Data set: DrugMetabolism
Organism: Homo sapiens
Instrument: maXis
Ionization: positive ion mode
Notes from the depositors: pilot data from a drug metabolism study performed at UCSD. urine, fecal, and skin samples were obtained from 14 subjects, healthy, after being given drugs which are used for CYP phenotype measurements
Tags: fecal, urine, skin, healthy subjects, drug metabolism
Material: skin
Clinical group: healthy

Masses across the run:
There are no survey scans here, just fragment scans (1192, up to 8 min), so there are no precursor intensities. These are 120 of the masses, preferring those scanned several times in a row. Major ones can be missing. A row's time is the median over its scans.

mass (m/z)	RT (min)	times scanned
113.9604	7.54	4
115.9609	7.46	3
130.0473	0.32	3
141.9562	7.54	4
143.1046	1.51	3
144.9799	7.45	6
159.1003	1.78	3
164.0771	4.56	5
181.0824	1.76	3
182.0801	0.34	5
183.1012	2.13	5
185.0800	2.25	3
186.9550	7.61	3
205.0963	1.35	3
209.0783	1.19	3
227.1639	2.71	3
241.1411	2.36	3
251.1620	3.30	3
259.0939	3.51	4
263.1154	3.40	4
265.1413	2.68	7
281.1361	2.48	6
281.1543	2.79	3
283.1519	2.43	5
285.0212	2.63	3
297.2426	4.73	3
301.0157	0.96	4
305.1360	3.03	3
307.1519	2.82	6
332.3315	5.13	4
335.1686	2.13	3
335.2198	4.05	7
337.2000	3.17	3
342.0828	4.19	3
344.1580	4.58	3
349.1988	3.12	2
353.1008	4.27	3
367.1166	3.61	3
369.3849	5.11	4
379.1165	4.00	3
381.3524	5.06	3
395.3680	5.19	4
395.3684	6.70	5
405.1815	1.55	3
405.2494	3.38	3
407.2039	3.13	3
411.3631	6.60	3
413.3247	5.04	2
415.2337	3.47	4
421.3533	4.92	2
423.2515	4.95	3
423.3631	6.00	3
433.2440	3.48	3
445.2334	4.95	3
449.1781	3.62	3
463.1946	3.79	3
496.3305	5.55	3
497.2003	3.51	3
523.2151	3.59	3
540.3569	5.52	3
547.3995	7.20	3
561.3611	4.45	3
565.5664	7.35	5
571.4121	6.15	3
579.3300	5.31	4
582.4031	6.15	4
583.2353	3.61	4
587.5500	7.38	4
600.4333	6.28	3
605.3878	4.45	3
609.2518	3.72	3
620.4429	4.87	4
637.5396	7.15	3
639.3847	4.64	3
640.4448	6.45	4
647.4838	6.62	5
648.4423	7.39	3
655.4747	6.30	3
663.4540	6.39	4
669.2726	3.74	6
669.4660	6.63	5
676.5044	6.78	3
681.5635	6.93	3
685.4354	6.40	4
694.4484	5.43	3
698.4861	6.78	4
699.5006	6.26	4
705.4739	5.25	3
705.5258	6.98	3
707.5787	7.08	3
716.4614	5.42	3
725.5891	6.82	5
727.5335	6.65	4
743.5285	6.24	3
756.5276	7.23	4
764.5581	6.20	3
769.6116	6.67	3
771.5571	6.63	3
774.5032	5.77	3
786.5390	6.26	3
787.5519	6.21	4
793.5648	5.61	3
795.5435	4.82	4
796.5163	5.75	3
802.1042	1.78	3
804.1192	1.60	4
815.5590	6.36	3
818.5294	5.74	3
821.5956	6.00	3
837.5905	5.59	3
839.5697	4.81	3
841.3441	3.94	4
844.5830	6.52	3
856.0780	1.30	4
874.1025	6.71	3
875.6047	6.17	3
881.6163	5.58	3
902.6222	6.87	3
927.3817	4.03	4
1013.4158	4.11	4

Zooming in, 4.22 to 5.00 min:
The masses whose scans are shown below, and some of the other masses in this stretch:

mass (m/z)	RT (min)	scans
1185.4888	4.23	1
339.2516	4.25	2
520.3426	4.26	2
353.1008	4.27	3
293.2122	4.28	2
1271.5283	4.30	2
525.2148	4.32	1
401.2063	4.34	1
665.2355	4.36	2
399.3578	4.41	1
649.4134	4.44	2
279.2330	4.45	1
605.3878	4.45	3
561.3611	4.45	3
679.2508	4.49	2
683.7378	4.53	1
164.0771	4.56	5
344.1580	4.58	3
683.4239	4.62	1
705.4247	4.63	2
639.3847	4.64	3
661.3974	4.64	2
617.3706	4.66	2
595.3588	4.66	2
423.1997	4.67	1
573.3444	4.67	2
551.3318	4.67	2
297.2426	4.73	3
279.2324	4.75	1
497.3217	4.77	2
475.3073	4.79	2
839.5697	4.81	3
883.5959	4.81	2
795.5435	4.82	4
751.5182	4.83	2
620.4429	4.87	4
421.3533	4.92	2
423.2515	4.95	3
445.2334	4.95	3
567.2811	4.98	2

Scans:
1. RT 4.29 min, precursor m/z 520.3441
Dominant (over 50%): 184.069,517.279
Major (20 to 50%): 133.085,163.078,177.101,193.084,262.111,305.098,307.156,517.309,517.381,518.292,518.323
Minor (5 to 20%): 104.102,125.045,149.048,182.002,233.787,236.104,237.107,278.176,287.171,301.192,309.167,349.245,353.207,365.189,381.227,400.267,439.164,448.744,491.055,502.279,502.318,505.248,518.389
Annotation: The ion is C26H51NO7P+. A better scan would help confirm this.

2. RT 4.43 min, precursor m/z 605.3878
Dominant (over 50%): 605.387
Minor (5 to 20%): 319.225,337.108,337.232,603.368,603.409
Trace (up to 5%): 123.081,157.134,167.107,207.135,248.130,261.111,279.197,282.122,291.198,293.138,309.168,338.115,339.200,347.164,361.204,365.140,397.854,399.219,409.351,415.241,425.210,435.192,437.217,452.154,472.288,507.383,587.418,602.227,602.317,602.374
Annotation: Best ion formula, uncertain: C29H58NaO11+. This ion alone may not settle the call. (p = 0.72).
Annotated peaks:
  123.081: C8H11O+
  167.107: C10H15O2+
  279.197: C17H27O3+
  337.108: C11H22NaO10+
  337.232: C18H34NaO4+
  339.200: C15H31O8+
  347.164: C14H28NaO8+
  365.140: C13H26NaO10+
  399.219: C17H35O10+
  507.383: C27H55O8+
  605.387: C29H58NaO11+ precursor

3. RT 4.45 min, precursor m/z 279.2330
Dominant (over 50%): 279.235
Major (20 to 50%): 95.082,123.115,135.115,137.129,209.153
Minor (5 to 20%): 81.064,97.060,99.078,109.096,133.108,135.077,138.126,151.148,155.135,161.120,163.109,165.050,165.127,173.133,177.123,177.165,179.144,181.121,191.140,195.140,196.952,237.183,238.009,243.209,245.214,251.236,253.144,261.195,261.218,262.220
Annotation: Neutral losses: CO to 251.236, 2 H2O to 243.209. By mass alone: 151.148 C11H19+. No formula scored well. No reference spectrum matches.

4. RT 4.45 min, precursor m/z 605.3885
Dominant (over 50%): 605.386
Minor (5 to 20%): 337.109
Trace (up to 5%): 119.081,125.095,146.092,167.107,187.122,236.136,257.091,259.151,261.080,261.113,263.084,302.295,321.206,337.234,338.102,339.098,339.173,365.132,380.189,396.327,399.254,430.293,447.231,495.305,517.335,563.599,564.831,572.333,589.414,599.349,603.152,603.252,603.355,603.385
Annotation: Best ion formula, uncertain: C29H58NaO11+. This ion alone may not settle the call.

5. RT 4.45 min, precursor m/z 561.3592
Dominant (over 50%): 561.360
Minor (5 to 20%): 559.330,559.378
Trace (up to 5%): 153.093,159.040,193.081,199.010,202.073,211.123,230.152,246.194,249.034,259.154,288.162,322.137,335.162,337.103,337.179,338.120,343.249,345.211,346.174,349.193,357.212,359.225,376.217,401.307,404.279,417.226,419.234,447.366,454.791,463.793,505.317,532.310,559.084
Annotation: Best ion formula, uncertain: C26H55N2NaO7P+. This ion alone may not settle the call.

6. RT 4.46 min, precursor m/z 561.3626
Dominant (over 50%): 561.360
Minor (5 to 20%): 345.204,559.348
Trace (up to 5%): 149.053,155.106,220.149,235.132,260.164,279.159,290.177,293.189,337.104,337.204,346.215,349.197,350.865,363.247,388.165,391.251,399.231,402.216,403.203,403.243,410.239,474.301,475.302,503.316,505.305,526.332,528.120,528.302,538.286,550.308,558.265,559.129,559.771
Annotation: Best ion formula, uncertain: C26H55N2NaO7P+. This ion alone may not settle the call.

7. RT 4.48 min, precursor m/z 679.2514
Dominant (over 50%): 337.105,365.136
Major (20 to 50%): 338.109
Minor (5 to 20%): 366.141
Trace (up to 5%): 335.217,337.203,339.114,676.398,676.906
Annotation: Candidate ion formulas, none certain: C33H44O13P+, score 0.11. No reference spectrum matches.

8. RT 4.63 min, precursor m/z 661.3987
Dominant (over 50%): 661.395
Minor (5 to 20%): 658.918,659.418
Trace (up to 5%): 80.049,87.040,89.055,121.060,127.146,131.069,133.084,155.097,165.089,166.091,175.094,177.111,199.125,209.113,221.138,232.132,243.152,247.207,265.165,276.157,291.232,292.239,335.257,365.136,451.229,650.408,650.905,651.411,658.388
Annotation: Best ion formula, uncertain: C30H61O15+.

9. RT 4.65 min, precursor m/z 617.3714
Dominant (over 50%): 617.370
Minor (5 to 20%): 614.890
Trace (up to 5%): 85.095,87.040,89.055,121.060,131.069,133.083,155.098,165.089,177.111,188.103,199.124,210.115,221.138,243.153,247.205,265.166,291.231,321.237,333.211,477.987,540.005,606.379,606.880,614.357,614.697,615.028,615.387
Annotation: Best ion formula, uncertain: C28H57O14+. A better scan would help confirm this.

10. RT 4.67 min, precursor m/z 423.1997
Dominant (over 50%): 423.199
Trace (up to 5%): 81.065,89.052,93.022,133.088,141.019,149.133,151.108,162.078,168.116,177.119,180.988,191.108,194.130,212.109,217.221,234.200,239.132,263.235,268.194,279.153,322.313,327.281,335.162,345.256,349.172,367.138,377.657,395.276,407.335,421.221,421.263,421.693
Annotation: Neutral losses: C4H8 to 367.138. By mass alone: 149.133 C11H17+. No formula scored well. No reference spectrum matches.

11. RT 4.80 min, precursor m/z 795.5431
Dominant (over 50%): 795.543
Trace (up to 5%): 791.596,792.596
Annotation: Best ion formula, uncertain: C39H80NaO14+. This ion alone may not settle the call.

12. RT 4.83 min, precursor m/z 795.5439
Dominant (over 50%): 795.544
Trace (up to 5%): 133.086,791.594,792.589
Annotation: Best ion formula, uncertain: C39H80NaO14+. This ion alone may not settle the call.

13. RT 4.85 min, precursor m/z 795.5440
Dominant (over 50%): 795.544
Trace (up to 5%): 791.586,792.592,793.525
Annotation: Best ion formula, uncertain: C39H80NaO14+. This ion alone may not settle the call.

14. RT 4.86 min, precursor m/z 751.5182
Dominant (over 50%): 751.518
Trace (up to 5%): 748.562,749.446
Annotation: The ion is C37H76NaO13+. This ion alone may not settle the call.

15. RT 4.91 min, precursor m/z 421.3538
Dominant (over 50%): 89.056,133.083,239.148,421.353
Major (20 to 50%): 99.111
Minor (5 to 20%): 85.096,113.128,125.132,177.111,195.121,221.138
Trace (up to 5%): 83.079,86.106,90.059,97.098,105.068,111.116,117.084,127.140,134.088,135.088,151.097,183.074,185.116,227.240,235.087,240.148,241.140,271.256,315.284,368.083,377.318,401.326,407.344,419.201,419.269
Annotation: The ion is C23H49O6+. A better scan would help confirm this.

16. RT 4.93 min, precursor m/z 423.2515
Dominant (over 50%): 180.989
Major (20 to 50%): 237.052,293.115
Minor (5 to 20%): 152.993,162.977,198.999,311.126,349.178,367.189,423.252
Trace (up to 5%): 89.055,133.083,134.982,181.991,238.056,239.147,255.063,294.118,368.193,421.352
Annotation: [M+H]+ of C20H39O7P, probably dibutyl 2-dibutoxyphosphorylbutanedioate, CCCCOC(=O)CC(C(=O)OCCCC)P(=O)(OCCCC)OCCCC. (p = 0.76).
Annotated peaks:
  152.993: C3H6O5P+
  162.977: C4H4O5P+
  180.989: C4H6O6P+
  198.999: C4H8O7P+
  237.052: C8H14O6P+
  255.063: C8H16O7P+
  293.115: C12H22O6P+
  311.126: C12H24O7P+
  349.178: C16H30O6P+
  367.189: C16H32O7P+
  423.252: C20H40O7P+ precursor
Chance of each structure for C20H39O7P [M+H]+:
  dibutyl 2-dibutoxyphosphorylbutanedioate, CCCCOC(=O)CC(C(=O)OCCCC)P(=O)(OCCCC)OCCCC: 76%
  none of these: 24%

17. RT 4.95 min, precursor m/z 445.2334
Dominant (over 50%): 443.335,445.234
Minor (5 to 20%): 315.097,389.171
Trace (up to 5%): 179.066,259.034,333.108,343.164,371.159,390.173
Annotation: Elutes with scan 16, and the two masses fit one molecule, C20H39O7P, as [M+H]+ there and [M+Na]+ here. So this ion is probably C20H39NaO7P+.

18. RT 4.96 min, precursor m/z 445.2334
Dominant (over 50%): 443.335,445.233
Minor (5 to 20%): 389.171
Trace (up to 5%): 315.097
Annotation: Elutes with scan 16, and together they fit one molecule, C20H39O7P, as [M+H]+ there and [M+Na]+ here. The ion is then C20H39NaO7P+.

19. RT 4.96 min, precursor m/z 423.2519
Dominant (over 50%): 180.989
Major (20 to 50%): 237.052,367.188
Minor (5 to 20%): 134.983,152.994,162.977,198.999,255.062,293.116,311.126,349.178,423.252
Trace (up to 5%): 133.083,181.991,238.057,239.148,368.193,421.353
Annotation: [M+H]+ of C20H39O7P, probably dibutyl 2-dibutoxyphosphorylbutanedioate, CCCCOC(=O)CC(C(=O)OCCCC)P(=O)(OCCCC)OCCCC. (p = 0.76).
Annotated peaks:
  134.983: C3H4O4P+
  152.994: C3H6O5P+
  162.977: C4H4O5P+
  180.989: C4H6O6P+
  198.999: C4H8O7P+
  237.052: C8H14O6P+
  255.062: C8H16O7P+
  293.116: C12H22O6P+
  311.126: C12H24O7P+
  349.178: C16H30O6P+
  367.188: C16H32O7P+
  423.252: C20H40O7P+ precursor
Chance of each structure for C20H39O7P [M+H]+:
  dibutyl 2-dibutoxyphosphorylbutanedioate, CCCCOC(=O)CC(C(=O)OCCCC)P(=O)(OCCCC)OCCCC: 76%
  none of these: 24%

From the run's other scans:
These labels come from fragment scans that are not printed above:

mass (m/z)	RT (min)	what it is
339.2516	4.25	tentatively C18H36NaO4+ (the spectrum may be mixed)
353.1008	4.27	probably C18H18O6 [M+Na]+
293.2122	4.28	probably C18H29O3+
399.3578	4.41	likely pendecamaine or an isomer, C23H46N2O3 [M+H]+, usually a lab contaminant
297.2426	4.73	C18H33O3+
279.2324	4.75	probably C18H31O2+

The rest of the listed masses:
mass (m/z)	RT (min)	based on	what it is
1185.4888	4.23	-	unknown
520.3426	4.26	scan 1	probably C26H51NO7P+
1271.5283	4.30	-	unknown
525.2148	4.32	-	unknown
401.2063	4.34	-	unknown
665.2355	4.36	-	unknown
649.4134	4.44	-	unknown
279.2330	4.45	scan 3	unknown
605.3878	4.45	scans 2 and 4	tentatively C29H58NaO11+
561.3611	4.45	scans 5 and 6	tentatively C26H55N2NaO7P+
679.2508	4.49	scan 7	unknown
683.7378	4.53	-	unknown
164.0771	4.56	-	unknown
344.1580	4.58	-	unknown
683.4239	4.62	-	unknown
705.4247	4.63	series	likely an ethoxylated polymer, one of a series 44.026 Da apart in neutral mass
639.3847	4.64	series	likely an ethoxylated polymer, one of a series 44.026 Da apart in neutral mass
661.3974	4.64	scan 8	tentatively C30H61O15+, in a PEG-type series, so probably a contaminant
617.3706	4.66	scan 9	tentatively C28H57O14+, in a PEG-type series, so probably a contaminant
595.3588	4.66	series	likely an ethoxylated polymer, one of a series 44.026 Da apart in neutral mass
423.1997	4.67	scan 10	unknown
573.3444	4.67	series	likely an ethoxylated polymer, one of a series 44.026 Da apart in neutral mass
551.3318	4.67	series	likely an ethoxylated polymer, one of a series 44.026 Da apart in neutral mass
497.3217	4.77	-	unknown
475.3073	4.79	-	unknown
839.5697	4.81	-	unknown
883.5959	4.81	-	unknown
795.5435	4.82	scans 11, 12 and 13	tentatively C39H80NaO14+
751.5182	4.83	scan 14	probably C37H76NaO13+
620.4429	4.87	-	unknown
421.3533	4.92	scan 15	probably C23H49O6+
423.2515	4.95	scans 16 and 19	likely dibutyl 2-dibutoxyphosphorylbutanedioate, C20H39O7P [M+H]+, usually a lab contaminant
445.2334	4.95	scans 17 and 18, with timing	probably [M+Na]+ of the molecule that gives 423.2515 (likely dibutyl 2-dibutoxyphosphorylbutanedioate), usually a lab contaminant
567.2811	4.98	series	likely an ethoxylated polymer, one of a series 44.026 Da apart in neutral mass

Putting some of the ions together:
- At 4.95 min, 2 masses probably come from one molecule, likely dibutyl 2-dibutoxyphosphorylbutanedioate (C20H39O7P), usually a lab contaminant: 423.2515 [M+H]+ and 445.2334 [M+Na]+.